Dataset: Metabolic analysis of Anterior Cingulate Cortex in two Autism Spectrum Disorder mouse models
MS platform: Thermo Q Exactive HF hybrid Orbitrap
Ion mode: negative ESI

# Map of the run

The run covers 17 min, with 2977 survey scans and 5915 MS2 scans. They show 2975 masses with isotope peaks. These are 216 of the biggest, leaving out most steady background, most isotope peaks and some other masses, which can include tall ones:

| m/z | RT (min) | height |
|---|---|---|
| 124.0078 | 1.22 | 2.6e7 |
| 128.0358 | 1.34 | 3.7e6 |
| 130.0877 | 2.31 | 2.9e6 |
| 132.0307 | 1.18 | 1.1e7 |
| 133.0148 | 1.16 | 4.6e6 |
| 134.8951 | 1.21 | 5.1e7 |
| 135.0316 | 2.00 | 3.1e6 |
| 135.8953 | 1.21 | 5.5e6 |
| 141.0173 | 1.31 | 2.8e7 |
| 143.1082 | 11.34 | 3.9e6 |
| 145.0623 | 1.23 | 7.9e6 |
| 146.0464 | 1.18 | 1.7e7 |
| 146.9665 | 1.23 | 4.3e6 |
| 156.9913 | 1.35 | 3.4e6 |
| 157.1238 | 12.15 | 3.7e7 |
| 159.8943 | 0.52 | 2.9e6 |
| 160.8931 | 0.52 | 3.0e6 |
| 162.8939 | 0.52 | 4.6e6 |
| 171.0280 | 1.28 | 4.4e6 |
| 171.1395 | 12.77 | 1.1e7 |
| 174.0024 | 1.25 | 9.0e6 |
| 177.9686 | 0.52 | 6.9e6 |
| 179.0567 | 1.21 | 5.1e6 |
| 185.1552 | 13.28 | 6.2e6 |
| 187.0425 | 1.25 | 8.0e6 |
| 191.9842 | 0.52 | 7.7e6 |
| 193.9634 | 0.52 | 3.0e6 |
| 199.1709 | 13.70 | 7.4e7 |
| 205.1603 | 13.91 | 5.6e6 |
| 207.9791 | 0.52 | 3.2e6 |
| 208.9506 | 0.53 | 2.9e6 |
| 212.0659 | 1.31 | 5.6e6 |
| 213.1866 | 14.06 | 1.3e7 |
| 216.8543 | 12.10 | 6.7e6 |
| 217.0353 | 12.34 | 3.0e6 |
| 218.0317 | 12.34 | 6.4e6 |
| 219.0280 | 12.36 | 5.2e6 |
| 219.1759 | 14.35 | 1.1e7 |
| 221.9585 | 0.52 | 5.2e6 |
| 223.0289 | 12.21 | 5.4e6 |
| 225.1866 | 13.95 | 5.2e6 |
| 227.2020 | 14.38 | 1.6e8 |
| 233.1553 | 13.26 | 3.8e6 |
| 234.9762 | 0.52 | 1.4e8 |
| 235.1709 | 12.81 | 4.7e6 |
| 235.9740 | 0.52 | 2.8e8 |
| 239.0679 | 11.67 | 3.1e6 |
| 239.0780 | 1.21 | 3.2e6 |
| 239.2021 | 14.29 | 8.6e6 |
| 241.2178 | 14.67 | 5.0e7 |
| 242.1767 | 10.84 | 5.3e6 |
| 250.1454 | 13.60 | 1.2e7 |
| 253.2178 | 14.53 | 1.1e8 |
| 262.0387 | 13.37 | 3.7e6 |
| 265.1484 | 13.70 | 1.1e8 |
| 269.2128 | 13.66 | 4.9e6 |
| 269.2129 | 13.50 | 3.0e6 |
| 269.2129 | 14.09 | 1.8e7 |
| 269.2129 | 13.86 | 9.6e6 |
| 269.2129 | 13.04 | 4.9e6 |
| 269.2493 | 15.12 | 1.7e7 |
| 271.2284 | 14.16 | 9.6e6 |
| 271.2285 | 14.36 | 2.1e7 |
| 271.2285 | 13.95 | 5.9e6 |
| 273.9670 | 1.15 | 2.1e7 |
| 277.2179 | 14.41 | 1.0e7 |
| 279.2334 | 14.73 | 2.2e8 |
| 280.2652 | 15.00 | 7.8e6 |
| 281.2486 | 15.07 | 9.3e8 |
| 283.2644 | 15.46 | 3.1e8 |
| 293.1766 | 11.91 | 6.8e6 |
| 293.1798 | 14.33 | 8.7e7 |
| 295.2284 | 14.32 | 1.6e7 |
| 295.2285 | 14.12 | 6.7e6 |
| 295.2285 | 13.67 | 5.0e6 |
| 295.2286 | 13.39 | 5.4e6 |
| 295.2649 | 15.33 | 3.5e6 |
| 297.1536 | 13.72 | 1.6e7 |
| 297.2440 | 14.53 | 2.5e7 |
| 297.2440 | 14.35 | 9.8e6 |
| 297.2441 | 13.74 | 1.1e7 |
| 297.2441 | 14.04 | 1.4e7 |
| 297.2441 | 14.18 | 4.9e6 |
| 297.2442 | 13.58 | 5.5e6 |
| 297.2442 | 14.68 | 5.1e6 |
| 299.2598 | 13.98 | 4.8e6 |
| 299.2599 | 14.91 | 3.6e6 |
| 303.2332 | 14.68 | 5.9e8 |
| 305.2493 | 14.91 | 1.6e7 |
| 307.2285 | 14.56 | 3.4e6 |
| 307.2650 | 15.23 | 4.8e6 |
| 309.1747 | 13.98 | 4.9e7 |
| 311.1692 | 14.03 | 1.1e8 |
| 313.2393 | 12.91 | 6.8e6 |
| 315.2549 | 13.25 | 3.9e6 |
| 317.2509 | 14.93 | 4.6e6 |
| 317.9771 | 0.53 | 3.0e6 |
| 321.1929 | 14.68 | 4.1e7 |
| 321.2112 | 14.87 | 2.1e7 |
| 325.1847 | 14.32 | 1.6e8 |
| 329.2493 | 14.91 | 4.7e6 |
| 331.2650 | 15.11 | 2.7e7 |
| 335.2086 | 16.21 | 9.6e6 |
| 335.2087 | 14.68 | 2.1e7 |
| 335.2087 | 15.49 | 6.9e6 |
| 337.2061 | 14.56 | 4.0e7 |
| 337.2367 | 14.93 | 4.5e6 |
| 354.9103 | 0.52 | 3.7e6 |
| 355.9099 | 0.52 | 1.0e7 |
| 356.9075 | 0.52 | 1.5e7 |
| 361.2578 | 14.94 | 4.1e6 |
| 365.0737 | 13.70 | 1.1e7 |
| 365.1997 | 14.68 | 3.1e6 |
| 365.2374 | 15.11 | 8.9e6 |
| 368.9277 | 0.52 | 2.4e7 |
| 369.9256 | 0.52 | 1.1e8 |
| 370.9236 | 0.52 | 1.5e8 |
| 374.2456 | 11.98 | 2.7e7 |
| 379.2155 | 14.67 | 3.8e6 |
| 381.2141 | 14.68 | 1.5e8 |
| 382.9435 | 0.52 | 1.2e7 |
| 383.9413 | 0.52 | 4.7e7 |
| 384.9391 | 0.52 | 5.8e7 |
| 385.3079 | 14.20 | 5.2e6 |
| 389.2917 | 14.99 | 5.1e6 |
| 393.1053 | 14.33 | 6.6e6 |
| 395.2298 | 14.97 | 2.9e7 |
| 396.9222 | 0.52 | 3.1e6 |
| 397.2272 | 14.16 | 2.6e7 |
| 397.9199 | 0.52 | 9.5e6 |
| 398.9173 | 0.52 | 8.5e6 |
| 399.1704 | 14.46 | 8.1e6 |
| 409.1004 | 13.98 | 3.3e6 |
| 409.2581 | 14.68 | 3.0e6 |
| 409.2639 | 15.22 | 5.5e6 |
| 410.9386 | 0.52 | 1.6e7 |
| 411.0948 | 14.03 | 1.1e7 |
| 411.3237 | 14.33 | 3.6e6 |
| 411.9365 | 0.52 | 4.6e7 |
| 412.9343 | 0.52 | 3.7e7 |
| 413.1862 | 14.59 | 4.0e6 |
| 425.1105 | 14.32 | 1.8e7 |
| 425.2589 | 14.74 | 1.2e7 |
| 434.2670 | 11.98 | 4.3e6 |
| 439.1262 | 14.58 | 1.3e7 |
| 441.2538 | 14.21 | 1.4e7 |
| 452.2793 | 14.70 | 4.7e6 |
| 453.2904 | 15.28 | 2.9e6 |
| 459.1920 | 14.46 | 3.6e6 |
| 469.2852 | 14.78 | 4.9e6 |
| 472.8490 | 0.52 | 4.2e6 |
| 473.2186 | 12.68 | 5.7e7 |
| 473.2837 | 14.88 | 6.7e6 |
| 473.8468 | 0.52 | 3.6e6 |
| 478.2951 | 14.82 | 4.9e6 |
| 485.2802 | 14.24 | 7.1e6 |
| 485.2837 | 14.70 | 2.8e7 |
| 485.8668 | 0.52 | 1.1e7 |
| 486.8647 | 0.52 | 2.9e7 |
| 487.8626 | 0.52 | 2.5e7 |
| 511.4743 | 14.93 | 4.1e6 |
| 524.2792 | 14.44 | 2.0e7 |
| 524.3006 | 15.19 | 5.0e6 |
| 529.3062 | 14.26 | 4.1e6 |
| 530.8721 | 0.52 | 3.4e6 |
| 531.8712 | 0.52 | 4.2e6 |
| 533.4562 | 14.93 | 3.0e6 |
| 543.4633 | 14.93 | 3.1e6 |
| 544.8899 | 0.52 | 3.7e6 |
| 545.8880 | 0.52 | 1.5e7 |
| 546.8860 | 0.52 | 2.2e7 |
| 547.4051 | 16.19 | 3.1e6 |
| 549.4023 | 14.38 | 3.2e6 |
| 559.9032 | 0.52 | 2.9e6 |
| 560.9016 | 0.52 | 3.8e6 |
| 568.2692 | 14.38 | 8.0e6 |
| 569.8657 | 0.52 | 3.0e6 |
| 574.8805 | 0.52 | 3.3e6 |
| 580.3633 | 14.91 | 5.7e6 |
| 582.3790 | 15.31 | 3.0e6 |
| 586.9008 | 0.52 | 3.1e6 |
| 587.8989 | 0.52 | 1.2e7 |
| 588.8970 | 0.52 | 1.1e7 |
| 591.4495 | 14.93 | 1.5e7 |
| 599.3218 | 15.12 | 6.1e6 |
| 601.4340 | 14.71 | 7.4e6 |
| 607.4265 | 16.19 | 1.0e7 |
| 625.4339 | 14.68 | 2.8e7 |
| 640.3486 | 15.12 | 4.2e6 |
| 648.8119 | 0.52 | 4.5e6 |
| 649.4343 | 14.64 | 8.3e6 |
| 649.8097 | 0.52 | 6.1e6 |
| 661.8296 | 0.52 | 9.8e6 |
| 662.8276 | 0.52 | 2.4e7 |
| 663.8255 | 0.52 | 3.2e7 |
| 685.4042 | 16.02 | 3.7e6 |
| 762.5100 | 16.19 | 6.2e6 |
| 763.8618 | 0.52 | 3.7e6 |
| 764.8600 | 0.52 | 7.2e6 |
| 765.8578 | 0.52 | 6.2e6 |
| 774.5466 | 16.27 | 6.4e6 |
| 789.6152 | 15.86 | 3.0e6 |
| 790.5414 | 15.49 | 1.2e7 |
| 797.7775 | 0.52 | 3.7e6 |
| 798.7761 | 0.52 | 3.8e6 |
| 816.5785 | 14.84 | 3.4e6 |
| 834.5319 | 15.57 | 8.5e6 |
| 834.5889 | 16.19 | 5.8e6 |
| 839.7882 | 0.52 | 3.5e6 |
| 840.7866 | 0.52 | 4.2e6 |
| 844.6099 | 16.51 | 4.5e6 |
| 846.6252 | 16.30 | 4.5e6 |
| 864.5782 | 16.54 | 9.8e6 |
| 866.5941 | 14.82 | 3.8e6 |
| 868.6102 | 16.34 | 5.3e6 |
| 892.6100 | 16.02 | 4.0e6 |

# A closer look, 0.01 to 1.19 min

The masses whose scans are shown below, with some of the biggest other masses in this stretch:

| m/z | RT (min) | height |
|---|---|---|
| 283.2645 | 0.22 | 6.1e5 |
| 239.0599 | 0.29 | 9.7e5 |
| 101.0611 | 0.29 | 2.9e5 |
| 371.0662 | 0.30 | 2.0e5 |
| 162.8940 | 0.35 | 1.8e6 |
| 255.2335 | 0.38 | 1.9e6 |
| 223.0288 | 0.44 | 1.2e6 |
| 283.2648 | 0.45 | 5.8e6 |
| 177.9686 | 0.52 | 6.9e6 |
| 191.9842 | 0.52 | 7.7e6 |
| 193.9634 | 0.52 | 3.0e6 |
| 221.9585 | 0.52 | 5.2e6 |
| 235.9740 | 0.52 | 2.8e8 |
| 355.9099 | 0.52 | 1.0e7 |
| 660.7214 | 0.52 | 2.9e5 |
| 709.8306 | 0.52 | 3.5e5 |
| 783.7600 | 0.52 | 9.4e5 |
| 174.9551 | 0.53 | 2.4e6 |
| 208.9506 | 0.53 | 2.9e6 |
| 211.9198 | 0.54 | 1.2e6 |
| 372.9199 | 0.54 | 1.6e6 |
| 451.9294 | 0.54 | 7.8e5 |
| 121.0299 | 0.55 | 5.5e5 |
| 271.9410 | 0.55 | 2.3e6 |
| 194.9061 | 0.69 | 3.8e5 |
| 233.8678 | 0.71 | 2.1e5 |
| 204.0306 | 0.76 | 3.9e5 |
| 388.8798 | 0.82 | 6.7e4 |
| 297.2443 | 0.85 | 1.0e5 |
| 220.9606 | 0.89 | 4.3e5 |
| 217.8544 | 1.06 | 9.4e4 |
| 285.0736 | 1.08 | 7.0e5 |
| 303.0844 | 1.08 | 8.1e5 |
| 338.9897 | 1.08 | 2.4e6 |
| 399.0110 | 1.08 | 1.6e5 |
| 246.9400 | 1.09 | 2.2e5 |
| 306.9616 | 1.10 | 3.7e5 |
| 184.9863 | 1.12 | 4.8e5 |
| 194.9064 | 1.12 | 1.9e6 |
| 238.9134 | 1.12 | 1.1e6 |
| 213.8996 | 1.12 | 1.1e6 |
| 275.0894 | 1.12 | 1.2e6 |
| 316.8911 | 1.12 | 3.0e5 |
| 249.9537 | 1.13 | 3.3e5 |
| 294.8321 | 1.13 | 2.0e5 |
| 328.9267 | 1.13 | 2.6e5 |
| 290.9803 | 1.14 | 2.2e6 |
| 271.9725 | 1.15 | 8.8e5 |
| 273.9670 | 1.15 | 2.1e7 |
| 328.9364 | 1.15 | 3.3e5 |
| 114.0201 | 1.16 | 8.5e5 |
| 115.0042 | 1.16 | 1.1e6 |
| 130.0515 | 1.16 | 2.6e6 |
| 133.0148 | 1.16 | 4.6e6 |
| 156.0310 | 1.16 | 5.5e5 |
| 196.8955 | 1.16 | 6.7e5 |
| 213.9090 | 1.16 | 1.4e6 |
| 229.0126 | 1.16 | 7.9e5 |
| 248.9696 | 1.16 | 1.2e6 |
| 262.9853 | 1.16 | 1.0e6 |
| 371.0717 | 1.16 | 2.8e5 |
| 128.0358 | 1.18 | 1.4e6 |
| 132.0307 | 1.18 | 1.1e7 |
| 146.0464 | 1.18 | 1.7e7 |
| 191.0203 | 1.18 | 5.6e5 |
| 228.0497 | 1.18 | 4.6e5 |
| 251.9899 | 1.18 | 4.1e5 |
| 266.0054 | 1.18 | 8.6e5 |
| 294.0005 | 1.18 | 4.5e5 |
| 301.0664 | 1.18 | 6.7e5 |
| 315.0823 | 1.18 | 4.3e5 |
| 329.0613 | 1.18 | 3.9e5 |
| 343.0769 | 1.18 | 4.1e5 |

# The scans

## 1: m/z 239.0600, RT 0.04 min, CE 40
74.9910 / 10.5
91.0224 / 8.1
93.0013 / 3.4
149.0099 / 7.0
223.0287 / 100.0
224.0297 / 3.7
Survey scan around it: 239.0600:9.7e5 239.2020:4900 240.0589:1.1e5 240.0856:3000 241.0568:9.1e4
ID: Formula candidates: C8H15O6S-, score 0.82; C11H12ClN2O2-, score 0.15. Top candidate: [M-H]- of C8H16O6S. Under C8H15O6S-: assigned ions: 223.0287 C7H11O6S-, 149.0099 C4H5O6-, 91.0224 C3H7OS-, 74.9910 C2H3OS-.

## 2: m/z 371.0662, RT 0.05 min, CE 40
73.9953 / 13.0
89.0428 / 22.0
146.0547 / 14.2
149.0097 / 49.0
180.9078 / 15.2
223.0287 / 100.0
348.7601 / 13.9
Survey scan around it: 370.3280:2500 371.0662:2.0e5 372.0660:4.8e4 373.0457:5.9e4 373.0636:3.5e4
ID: Formula candidates: C12H19O11S-, score 0.10.

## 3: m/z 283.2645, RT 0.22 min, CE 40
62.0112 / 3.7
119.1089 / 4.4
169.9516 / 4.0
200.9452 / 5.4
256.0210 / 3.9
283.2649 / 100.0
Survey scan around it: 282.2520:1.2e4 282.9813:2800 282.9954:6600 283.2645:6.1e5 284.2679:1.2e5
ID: Ion formula probably C18H35O2-. This scan alone may not settle the call.

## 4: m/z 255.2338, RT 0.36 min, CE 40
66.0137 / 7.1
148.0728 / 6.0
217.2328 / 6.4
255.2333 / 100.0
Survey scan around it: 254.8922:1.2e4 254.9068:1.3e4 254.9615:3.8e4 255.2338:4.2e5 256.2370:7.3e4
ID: Ion formula probably C16H31O2-.

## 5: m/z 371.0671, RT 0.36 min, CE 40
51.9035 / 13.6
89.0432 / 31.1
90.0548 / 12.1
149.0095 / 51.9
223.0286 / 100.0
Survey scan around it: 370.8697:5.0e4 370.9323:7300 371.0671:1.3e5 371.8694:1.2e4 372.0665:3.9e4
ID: Reads as inorganic or metal-containing ion. This scan alone may not settle the call.

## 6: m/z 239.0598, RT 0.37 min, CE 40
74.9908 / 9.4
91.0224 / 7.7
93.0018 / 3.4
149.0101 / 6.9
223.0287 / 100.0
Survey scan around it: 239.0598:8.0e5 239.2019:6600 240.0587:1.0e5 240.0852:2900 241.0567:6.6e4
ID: Formula candidates: C8H15O6S-, score 0.80; C11H12ClN2O2-, score 0.11. Top candidate: [M-H]- of C8H16O6S. Under C8H15O6S-: peaks explained: 223.0287 C7H11O6S-, 149.0101 C4H5O6-, 91.0224 C3H7OS-, 74.9908 C2H3OS-.

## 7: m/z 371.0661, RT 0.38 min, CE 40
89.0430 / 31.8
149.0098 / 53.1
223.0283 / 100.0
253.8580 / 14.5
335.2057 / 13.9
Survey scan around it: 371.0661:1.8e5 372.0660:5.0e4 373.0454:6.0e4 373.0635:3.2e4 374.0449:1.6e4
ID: Reads as inorganic or metal-containing ion. This scan alone may not settle the call.

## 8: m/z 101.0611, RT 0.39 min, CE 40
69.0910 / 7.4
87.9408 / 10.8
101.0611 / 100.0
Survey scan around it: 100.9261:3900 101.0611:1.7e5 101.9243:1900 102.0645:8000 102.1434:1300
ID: Composition C5H9O2-; not identified further. This scan alone may not settle the call.

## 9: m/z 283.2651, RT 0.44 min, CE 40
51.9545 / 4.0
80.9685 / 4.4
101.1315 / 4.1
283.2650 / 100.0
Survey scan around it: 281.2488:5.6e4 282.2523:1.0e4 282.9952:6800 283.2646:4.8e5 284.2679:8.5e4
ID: Ion formula probably C18H35O2-.

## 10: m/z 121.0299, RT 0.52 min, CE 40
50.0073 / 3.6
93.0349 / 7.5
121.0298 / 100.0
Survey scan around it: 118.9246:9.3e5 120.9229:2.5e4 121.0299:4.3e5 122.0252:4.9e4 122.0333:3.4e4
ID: Likely formula C7H6O2 ([M-H]-, ion C7H5O2-). This scan alone may not settle the call.
Peak assignments:
  93.0349 = C6H5O- loss of CO
  121.0298 = C7H5O2- (precursor)
Structure candidates for C7H6O2 [M-H]-, most likely first:
  2-Hydroxybenzaldehyde, O=Cc1ccccc1O: 29%
  3-Hydroxybenzaldehyde, O=Cc1cccc(O)c1: 15%
  not listed: 56%

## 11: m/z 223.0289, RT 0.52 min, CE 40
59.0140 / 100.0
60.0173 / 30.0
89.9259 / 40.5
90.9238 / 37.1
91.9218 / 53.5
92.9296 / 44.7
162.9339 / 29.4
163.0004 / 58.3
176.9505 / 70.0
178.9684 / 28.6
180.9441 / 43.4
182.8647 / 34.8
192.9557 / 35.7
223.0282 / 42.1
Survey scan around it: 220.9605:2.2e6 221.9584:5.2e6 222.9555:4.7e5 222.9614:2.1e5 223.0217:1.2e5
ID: Reads as inorganic or metal-containing ion.

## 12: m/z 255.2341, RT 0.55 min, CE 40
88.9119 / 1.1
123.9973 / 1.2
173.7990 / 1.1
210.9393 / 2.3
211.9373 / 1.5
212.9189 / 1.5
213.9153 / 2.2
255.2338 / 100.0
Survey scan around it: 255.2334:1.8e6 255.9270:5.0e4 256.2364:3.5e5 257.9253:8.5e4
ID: Ion formula probably C16H31O2-. This scan alone may not settle the call.

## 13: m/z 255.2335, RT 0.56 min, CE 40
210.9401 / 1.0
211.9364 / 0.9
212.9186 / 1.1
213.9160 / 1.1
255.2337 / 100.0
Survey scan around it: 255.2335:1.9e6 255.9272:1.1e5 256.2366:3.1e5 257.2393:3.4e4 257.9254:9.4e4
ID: Ion formula probably C16H31O2-. This scan alone may not settle the call.

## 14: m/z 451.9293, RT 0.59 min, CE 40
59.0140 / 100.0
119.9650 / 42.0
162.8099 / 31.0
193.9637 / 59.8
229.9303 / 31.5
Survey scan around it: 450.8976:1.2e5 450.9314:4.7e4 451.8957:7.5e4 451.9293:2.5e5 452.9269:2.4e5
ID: Reads as inorganic or metal-containing ion.

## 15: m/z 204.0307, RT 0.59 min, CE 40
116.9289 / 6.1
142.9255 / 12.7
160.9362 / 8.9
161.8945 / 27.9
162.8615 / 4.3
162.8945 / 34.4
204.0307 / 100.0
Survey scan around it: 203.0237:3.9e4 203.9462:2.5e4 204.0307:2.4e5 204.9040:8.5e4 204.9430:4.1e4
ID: Reads as inorganic or metal-containing ion.

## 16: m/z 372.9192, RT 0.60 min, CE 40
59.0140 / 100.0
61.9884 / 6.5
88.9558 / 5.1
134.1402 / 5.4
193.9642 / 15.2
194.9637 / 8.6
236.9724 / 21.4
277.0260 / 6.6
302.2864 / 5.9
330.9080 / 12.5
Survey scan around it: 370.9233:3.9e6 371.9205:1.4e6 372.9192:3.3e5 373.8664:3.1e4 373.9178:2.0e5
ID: Losses from the precursor: C2H2O to 330.9080.

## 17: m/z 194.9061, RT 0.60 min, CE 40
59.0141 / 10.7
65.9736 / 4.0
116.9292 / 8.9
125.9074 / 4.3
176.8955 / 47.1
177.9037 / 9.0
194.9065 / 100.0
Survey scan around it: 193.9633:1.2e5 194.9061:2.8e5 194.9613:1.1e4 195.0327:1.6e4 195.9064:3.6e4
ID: Reads as inorganic or metal-containing ion.

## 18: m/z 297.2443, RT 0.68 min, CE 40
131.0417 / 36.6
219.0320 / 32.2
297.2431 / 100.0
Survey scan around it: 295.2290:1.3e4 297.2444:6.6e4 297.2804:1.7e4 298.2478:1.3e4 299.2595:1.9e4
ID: Ion formula probably C18H33O3-. This scan alone may not settle the call.

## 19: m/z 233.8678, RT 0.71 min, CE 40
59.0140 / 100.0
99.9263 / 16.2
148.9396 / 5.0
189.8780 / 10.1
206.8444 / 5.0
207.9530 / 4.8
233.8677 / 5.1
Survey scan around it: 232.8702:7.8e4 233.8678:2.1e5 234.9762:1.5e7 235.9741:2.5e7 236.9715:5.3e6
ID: Reads as inorganic or metal-containing ion.

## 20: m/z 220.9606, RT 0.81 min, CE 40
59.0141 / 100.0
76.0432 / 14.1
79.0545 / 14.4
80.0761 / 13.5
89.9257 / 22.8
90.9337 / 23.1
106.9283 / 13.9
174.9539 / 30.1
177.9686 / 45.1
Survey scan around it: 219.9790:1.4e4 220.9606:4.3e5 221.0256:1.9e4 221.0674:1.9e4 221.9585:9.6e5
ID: Reads as inorganic or metal-containing ion. This scan alone may not settle the call.

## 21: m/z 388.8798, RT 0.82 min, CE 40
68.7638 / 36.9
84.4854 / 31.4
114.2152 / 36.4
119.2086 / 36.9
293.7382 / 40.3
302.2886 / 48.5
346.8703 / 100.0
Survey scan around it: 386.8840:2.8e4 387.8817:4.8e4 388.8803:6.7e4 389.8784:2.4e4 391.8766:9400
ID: Reads as inorganic or metal-containing ion. This scan alone may not settle the call.

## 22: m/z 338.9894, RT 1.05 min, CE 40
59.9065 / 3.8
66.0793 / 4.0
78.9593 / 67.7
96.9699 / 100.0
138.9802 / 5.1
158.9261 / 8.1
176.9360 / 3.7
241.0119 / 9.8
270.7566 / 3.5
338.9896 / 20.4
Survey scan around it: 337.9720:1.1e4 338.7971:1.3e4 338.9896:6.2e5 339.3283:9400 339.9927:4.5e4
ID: Likely formula C6H14O12P2 ([M-H]-, ion C6H13O12P2-). Class: Organooxygen compounds.
Peak assignments:
  78.9593 = O3P-
  96.9699 = H2O4P-
  138.9802 = C2H4O5P-
  241.0119 = C6H10O8P- loss of H3PO4
  338.9896 = C6H13O12P2- (precursor)

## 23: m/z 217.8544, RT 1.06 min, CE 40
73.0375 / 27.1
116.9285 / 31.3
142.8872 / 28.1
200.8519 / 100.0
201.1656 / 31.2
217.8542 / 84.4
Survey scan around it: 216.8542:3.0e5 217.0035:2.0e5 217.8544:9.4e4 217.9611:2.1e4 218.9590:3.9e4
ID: Reads as inorganic or metal-containing ion.

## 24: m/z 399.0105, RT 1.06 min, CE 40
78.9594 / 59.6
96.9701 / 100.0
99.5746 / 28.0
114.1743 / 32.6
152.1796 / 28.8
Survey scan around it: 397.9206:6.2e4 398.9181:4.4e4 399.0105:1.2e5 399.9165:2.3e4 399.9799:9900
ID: Comes out with scan 22, and together they fit one molecule, C6H14O12P2, as [M-H]- there and [M+CH3COO]- here. So this ion is probably C8H17O14P2-.
Peak assignments:
  78.9594 = O3P-
  96.9701 = H2O4P-
Structure candidates for C6H14O12P2 [M+CH3COO]-, most likely first:
  Fosfructose, O=P(O)(O)OCC1OC(O)(COP(=O)(O)O)C(O)C1O: 10%
  not listed: 90%

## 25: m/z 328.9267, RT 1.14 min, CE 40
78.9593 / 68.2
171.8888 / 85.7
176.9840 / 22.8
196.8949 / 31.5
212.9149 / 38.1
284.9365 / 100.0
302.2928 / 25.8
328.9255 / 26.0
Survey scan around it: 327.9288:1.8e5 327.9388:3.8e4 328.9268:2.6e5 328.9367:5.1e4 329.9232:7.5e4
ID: Reads as inorganic or metal-containing ion.

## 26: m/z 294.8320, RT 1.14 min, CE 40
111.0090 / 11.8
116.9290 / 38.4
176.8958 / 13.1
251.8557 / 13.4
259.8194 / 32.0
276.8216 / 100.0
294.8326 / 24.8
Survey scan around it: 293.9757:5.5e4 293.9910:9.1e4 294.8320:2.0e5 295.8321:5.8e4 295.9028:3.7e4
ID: Reads as inorganic or metal-containing ion.

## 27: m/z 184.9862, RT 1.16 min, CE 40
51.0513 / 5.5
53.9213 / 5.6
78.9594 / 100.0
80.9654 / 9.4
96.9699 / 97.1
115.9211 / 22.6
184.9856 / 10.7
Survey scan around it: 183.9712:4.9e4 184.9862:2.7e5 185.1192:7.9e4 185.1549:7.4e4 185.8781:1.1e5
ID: Likely formula C3H7O7P ([M-H]-, ion C3H6O7P-).
Peak assignments:
  78.9594 = O3P-
  96.9699 = H2O4P- loss of C3H4O3
  184.9856 = C3H6O7P- (precursor)
Structure candidates for C3H7O7P [M-H]-, most likely first:
  3-phosphoglyceric acid, O=C(O)C(O)COP(=O)(O)O: 14%
  2-phosphoglyceric acid, O=C(O)C(CO)OP(=O)(O)O: 10%
  not listed: 76%

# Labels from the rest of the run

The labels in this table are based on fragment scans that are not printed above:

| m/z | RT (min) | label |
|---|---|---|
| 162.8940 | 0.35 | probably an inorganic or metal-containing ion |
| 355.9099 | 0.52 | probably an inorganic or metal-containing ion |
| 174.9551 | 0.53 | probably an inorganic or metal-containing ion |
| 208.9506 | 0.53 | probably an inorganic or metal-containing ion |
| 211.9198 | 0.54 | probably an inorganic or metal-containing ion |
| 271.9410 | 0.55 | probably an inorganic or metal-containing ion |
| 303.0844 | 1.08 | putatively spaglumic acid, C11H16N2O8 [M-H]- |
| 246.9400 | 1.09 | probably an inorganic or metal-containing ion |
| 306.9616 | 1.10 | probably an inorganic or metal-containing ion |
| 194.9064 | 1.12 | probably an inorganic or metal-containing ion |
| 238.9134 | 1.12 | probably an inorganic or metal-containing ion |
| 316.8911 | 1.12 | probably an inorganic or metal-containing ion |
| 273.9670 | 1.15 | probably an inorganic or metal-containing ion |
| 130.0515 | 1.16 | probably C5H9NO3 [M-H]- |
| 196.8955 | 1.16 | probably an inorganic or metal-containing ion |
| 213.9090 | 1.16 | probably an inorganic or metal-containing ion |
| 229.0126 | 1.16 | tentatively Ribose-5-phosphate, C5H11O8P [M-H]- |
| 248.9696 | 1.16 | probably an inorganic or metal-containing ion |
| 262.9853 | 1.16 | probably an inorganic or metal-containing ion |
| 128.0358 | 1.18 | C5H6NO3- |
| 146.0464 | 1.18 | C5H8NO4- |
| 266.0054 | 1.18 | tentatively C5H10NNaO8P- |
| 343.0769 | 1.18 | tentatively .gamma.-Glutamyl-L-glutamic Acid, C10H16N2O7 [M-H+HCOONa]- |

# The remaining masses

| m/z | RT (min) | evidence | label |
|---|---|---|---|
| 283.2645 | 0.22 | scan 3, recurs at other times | tentatively C18H35O2- (perhaps background, or a peak's tail) |
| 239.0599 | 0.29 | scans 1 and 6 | not assigned |
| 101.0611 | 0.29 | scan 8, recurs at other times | probably C5H9O2- (perhaps background, or a peak's tail) |
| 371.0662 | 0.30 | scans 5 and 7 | probably an inorganic or metal-containing ion |
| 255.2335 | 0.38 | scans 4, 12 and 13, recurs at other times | tentatively C16H31O2- (perhaps background, or a peak's tail) |
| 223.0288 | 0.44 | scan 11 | probably an inorganic or metal-containing ion |
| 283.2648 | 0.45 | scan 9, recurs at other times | tentatively C18H35O2- (perhaps background, or a peak's tail) |
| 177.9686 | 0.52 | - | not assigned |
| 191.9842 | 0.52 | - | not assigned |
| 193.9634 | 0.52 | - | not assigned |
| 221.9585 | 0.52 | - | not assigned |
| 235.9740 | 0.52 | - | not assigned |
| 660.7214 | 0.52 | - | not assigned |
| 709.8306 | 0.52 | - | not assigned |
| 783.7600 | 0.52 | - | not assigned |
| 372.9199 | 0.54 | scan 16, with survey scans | probably an isotope peak of 370.9235 |
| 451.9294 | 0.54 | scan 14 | probably an inorganic or metal-containing ion |
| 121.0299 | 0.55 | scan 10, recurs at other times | probably C7H6O2 [M-H]- (perhaps background, or a peak's tail) |
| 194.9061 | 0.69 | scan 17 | probably an inorganic or metal-containing ion |
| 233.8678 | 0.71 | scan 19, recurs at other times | probably an inorganic or metal-containing ion (perhaps background, or a peak's tail) |
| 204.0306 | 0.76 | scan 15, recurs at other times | probably an inorganic or metal-containing ion (perhaps background, or a peak's tail) |
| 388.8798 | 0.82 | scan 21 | probably an inorganic or metal-containing ion |
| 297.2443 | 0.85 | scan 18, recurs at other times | tentatively C18H33O3- (perhaps background, or a peak's tail) |
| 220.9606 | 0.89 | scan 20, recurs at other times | probably an inorganic or metal-containing ion (perhaps background, or a peak's tail) |
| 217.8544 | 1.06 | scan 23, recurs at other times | probably an inorganic or metal-containing ion (perhaps background, or a peak's tail) |
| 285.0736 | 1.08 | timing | probably [M-H-H2O]- of the molecule that gives 303.0844 (putatively spaglumic acid) |
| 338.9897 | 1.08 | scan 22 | probably C6H14O12P2 [M-H]- |
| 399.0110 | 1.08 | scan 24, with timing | probably [M+CH3COO]- of the molecule that gives 338.9897 (C6H14O12P2) |
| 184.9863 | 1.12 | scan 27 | probably C3H7O7P [M-H]- |
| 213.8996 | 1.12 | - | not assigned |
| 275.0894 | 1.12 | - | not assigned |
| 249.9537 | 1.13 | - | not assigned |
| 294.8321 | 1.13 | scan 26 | probably an inorganic or metal-containing ion |
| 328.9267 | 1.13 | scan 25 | probably an inorganic or metal-containing ion |
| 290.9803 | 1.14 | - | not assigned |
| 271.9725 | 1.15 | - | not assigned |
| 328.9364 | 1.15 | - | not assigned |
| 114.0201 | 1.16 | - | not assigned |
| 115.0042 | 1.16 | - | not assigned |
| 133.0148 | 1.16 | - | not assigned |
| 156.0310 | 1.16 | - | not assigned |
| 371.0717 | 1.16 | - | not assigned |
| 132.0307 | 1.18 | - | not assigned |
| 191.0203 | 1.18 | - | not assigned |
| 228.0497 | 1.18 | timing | probably [M-H+CH3COONa]- of the molecule that gives 146.0464 (C5H9NO4) |
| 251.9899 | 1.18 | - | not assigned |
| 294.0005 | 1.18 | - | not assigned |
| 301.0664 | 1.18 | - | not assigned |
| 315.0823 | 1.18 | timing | probably [2M+Na-2H]- of the molecule that gives 146.0464 (C5H9NO4) |
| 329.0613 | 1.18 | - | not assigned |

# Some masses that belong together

- At 1.08 min, 2 masses probably come from one molecule, putatively spaglumic acid (C11H16N2O8): 303.0844 [M-H]- and 285.0736 [M-H-H2O]-.
- At 1.08 min, 2 masses probably come from one molecule, C6H14O12P2: 338.9897 [M-H]- and 399.0110 [M+CH3COO]-.
- At 1.18 min, 3 masses probably come from one molecule, C5H9NO4: 146.0464 [M-H]-, 228.0497 [M-H+CH3COONa]- and 315.0823 [2M+Na-2H]-.